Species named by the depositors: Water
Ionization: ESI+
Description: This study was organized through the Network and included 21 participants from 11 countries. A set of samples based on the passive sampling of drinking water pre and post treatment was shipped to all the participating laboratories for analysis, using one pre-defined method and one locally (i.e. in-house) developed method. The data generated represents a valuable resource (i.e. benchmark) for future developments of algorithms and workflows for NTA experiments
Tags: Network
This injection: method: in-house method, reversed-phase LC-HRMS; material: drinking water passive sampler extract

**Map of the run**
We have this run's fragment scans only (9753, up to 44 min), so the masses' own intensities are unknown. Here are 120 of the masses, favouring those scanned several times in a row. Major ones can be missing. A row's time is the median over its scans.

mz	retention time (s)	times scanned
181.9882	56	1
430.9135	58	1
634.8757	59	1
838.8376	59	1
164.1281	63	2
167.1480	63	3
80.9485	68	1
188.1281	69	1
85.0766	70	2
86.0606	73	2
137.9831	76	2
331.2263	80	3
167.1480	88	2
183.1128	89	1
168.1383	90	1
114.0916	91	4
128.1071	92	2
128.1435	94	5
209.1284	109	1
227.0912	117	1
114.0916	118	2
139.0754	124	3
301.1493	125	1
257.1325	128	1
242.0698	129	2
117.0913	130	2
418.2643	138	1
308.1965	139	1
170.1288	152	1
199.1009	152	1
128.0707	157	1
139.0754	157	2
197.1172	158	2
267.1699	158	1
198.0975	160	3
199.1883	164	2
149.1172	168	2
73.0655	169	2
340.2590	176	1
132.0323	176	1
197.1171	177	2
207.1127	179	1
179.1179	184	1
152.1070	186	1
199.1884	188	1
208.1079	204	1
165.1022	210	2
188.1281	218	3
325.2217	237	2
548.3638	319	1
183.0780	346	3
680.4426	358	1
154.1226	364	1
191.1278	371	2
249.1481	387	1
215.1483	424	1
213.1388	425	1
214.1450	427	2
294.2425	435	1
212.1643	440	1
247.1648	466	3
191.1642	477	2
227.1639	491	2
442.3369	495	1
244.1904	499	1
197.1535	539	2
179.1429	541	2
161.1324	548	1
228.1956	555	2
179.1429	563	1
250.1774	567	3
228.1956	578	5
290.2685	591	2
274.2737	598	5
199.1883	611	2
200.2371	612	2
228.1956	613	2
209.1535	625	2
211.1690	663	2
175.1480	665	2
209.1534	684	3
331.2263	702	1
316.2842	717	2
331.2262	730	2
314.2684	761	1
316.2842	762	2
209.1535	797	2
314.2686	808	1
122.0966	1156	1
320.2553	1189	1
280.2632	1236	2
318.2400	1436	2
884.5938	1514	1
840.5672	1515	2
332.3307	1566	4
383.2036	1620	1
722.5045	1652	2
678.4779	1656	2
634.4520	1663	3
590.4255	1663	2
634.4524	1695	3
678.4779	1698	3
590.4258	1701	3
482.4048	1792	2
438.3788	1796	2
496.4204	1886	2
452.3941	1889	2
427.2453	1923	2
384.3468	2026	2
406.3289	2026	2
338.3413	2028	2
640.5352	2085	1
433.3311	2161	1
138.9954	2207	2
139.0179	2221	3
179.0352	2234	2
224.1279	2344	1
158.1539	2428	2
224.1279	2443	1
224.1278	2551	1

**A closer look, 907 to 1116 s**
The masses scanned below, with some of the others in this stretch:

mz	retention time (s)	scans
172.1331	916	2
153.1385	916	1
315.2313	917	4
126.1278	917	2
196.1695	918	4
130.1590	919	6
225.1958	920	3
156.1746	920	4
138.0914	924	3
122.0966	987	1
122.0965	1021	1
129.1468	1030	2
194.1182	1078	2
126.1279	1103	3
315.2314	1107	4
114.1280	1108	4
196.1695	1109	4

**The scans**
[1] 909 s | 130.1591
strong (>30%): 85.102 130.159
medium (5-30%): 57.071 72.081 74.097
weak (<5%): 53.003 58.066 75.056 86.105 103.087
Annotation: Ion formula C8H20N+; adduct and structure open. Class: Organonitrogen compounds.
Peaks: 57.071 C4H9+ (loss of C4H11N); 58.066 C3H8N+ (loss of C5H12); 72.081 C4H10N+ (loss of C4H10); 74.097 C4H12N+ (loss of C4H8); 85.102 C6H13+ (loss of C2H7N); 130.159 C8H20N+ precursor

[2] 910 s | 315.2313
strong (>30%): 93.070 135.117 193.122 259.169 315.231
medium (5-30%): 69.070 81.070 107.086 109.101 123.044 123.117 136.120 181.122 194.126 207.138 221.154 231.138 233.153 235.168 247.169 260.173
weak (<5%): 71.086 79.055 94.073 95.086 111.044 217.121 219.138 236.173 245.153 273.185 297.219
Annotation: Ion C21H31O2+, likely [M+H]+ of C21H30O2; structure open.
Chance of each structure for C21H30O2 [M+H]+: delta9-Tetrahydrocannabinol, CCCCCc1cc(O)c2c(c1)OC(C)(C)C1CCC(C)=CC21, p=21%; Cannabidiol, C=C(C)C1CCC(C)=CC1c1c(O)cc(CCCCC)cc1O, p=19%; Isotetrahydrocannabinol, C=C(C)C1CCC2(C)CC1c1c(O)cc(CCCCC)cc1O2, p=4%; C=C(C)C1CCC=C(C)C1c1c(O)cc(CCCCC)cc1O, p=4%; CC=CC1CCC(C)=CC1c1c(O)cc(CCCCC)cc1O, p=4%; none of these, p=48%
Peaks: 69.070 C5H9+; 81.070 C6H9+; 93.070 C7H9+; 107.086 C8H11+; 109.101 C8H13+; 111.044 C6H7O2+; 123.044 C7H7O2+ (loss of C14H24); 123.117 C9H15+ (loss of C12H16O2); 135.117 C10H15+ (loss of C11H16O2); 181.122 C11H17O2+ (loss of C10H14); 193.122 C12H17O2+ (loss of C9H14); 207.138 C13H19O2+ (loss of C8H12); 221.154 C14H21O2+ (loss of C7H10); 231.138 C15H19O2+ (loss of C6H12); 233.153 C15H21O2+ (loss of C6H10); 247.169 C16H23O2+ (loss of C5H8); 259.169 C17H23O2+ (loss of C4H8); 315.231 C21H31O2+ precursor

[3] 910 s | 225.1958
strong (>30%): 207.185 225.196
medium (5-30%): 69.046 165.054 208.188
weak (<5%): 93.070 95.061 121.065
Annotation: Ion C13H25N2O+, likely [M+H]+ of C13H24N2O; structure open.
Chance of each structure for C13H24N2O [M+H]+: 1-(1H-imidazol-2-yl)decan-1-ol, CCCCCCCCCC(O)c1ncc[nH]1, p=36%; 1-(1H-imidazol-2-yl)decan-2-ol, CCCCCCCCC(O)Cc1ncc[nH]1, p=12%; CCCCCCCCCC(O)c1cnc[nH]1 (in silico), p=4%; none of these, p=48%
Peaks: 69.046 C3H5N2+ (loss of C10H20O); 93.070 C7H9+ (loss of C6H16N2O); 95.061 C5H7N2+ (loss of C8H18O); 207.185 C13H23N2+ (loss of H2O); 225.196 C13H25N2O+ precursor

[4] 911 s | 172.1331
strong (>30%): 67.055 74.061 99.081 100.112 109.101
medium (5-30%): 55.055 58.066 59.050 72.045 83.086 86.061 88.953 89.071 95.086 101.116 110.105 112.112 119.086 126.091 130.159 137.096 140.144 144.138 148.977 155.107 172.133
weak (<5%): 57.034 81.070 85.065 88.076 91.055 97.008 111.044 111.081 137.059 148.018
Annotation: Ion formula C9H18NO2+; adduct and structure open.
Peaks: 55.055 C4H7+ (loss of C5H11NO2); 59.050 C3H7O+ (loss of C6H11NO); 67.055 C5H7+ (loss of C4H11NO2); 83.086 C6H11+ (loss of C3H7NO2); 95.086 C7H11+ (loss of C2H7NO2); 99.081 C6H11O+ (loss of C3H7NO); 109.101 C8H13+ (loss of CH5NO2); 111.081 C7H11O+ (loss of C2H7NO); 119.086 C9H11+ (loss of 2 H2O + NH3); 137.096 C9H13O+ (loss of H2O + NH3); 155.107 C9H15O2+ (loss of NH3); 172.133 C9H18NO2+ precursor

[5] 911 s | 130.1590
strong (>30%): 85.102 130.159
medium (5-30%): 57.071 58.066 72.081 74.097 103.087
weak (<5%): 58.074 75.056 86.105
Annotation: Ion formula C8H20N+; adduct and structure open. Class: Organonitrogen compounds.
Peaks: 57.071 C4H9+ (loss of C4H11N); 58.066 C3H8N+ (loss of C5H12); 72.081 C4H10N+ (loss of C4H10); 74.097 C4H12N+ (loss of C4H8); 85.102 C6H13+ (loss of C2H7N); 130.159 C8H20N+ precursor

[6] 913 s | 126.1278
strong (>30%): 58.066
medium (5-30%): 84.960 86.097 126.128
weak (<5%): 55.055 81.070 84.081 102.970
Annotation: Ion formula C8H16N+; adduct and structure open. May be an in-source fragment.
Peaks: 58.066 C3H8N+ (loss of C5H8); 86.097 C5H12N+ (loss of C3H4); 126.128 C8H16N+ precursor

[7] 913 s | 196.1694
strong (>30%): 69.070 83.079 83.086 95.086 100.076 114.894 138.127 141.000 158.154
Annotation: Ion formula C12H22NO+; adduct and structure open.
Peaks: 69.070 C5H9+ (loss of C7H13NO); 83.086 C6H11+ (loss of C6H11NO); 95.086 C7H11+ (loss of C5H11NO); 100.076 C5H10NO+ (loss of C7H12); 138.127 C9H16N+ (loss of C3H6O); 158.154 C9H20NO+ (loss of C3H2)

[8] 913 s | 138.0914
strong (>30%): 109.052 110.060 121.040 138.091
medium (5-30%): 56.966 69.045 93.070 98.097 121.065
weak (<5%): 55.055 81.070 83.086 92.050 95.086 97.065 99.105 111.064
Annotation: Ion C8H12NO+, likely [M+H]+ of C8H11NO; structure open.
Chance of each structure for C8H11NO [M+H]+: 4-(ethylamino)phenol, CCNc1ccc(O)cc1, p=15%; none of these, p=85%
Peaks: 93.070 C7H9+ (loss of CH3NO); 109.052 C6H7NO+•; 110.060 C6H8NO+ (loss of C2H4); 121.065 C8H9O+ (loss of NH3); 138.091 C8H12NO+ precursor

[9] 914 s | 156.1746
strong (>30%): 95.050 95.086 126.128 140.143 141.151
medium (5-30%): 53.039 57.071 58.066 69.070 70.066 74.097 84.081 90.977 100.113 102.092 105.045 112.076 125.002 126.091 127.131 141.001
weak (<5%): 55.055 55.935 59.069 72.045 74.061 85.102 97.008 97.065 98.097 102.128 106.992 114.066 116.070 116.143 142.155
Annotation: Ion formula C10H22N+; adduct and structure open.
Peaks: 53.039 C4H5+; 57.071 C4H9+ (loss of C6H13N); 58.066 C3H8N+ (loss of C7H14); 69.070 C5H9+ (loss of C5H13N); 70.066 C4H8N+ (loss of C6H14); 74.097 C4H12N+ (loss of C6H10); 84.081 C5H10N+ (loss of C5H12); 100.113 C6H14N+ (loss of C4H8); 116.143 C7H18N+ (loss of C3H4); 126.128 C8H16N+ (loss of C2H6); 140.143 C9H18N+ (loss of CH4)

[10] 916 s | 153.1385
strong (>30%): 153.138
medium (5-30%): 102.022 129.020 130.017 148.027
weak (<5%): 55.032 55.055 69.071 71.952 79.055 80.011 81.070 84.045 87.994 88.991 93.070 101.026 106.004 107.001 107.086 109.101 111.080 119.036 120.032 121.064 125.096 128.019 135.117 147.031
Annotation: Tentative composition C9H17N2+.

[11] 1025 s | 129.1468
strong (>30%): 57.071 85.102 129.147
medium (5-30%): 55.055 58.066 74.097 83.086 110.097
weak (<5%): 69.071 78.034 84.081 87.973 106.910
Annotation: No confident formula. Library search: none.

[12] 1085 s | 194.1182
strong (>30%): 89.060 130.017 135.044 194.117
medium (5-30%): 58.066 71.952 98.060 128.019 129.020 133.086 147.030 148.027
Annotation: Ion C11H16NO2+, likely [M+H]+ of C11H15NO2; structure open.

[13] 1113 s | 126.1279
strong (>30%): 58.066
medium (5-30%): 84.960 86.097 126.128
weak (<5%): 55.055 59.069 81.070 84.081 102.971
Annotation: Ion formula C8H16N+; adduct and structure open. May be an in-source fragment.
Peaks: 58.066 C3H8N+ (loss of C5H8); 86.097 C5H12N+ (loss of C3H4); 126.128 C8H16N+ precursor

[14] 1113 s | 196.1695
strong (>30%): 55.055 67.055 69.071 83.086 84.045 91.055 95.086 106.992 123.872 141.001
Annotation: Ion formula C12H22NO+; adduct and structure open.
Peaks: 55.055 C4H7+ (loss of C8H15NO); 67.055 C5H7+ (loss of C7H15NO); 69.071 C5H9+ (loss of C7H13NO); 83.086 C6H11+ (loss of C6H11NO); 84.045 C4H6NO+ (loss of C8H16); 91.055 C7H7+; 95.086 C7H11+ (loss of C5H11NO)

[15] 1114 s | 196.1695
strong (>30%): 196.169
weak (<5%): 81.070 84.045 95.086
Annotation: Ion formula C12H22NO+; adduct and structure open.
Peaks: 81.070 C6H9+ (loss of C6H13NO); 84.045 C4H6NO+ (loss of C8H16); 95.086 C7H11+ (loss of C5H11NO); 196.169 C12H22NO+ precursor

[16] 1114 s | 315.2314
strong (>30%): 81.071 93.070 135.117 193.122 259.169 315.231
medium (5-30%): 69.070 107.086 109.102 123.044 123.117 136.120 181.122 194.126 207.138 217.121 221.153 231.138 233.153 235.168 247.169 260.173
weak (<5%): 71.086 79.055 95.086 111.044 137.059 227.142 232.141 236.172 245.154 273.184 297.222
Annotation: Ion C21H31O2+, likely [M+H]+ of C21H30O2; structure open.
Chance of each structure for C21H30O2 [M+H]+: delta9-Tetrahydrocannabinol, CCCCCc1cc(O)c2c(c1)OC(C)(C)C1CCC(C)=CC21, p=21%; Cannabidiol, C=C(C)C1CCC(C)=CC1c1c(O)cc(CCCCC)cc1O, p=19%; Isotetrahydrocannabinol, C=C(C)C1CCC2(C)CC1c1c(O)cc(CCCCC)cc1O2, p=4%; C=C(C)C1CCC=C(C)C1c1c(O)cc(CCCCC)cc1O, p=4%; CC=CC1CCC(C)=CC1c1c(O)cc(CCCCC)cc1O, p=4%; none of these, p=48%
Peaks: 69.070 C5H9+; 81.071 C6H9+; 93.070 C7H9+; 107.086 C8H11+; 109.102 C8H13+; 123.044 C7H7O2+ (loss of C14H24); 123.117 C9H15+ (loss of C12H16O2); 135.117 C10H15+ (loss of C11H16O2); 181.122 C11H17O2+ (loss of C10H14); 193.122 C12H17O2+ (loss of C9H14); 207.138 C13H19O2+ (loss of C8H12); 217.121 C14H17O2+ (loss of C7H14); 221.153 C14H21O2+ (loss of C7H10); 231.138 C15H19O2+ (loss of C6H12); 233.153 C15H21O2+ (loss of C6H10); 235.168 C15H23O2+ (loss of C6H8); 247.169 C16H23O2+ (loss of C5H8); 259.169 C17H23O2+ (loss of C4H8); 315.231 C21H31O2+ precursor

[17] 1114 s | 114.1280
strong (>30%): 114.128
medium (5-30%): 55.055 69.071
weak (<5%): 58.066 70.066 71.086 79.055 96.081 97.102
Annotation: Ion C7H16N+, likely [M+H]+ of C7H15N; structure open.
Chance of each structure for C7H15N [M+H]+: Azocane, C1CCCNCCC1, p=10%; 2,6-Dimethylpiperidine, CC1CCCC(C)N1, p=4%; hept-6-en-1-amine, C=CCCCCCN, p=3%; N-ethenyl-3-methylbutan-1-amine, C=CNCCC(C)C, p=3%; none of these, p=80%
Peaks: 55.055 C4H7+ (loss of C3H9N); 58.066 C3H8N+ (loss of C4H8); 69.071 C5H9+ (loss of C2H7N); 70.066 C4H8N+ (loss of C3H8); 71.086 C5H11+ (loss of C2H5N); 97.102 C7H13+ (loss of NH3); 114.128 C7H16N+ precursor

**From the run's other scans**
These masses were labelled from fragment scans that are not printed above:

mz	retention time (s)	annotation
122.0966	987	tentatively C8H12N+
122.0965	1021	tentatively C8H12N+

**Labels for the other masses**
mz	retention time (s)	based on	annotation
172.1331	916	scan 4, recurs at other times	C9H18NO2+ (perhaps background, or a peak's tail)
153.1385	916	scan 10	tentatively C9H17N2+
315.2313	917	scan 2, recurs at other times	probably C21H30O2 [M+H]+ (perhaps background, or a peak's tail)
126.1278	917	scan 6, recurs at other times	probably C8H16N+ (perhaps background, or a peak's tail)
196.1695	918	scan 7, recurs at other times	C12H22NO+ (perhaps background, or a peak's tail)
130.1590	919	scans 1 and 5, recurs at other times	C8H20N+ (perhaps background, or a peak's tail)
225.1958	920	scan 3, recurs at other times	probably C13H24N2O [M+H]+ (perhaps background, or a peak's tail)
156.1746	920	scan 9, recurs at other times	C10H22N+ (perhaps background, or a peak's tail)
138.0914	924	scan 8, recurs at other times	probably C8H11NO [M+H]+ (perhaps background, or a peak's tail)
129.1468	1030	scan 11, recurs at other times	unknown (perhaps background, or a peak's tail)
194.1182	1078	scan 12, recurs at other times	probably C11H15NO2 [M+H]+ (perhaps background, or a peak's tail)
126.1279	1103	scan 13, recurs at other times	probably C8H16N+ (perhaps background, or a peak's tail)
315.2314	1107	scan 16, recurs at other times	probably C21H30O2 [M+H]+ (perhaps background, or a peak's tail)
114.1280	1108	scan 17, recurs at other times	probably C7H15N [M+H]+ (perhaps background, or a peak's tail)
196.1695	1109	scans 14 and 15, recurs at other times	C12H22NO+ (perhaps background, or a peak's tail)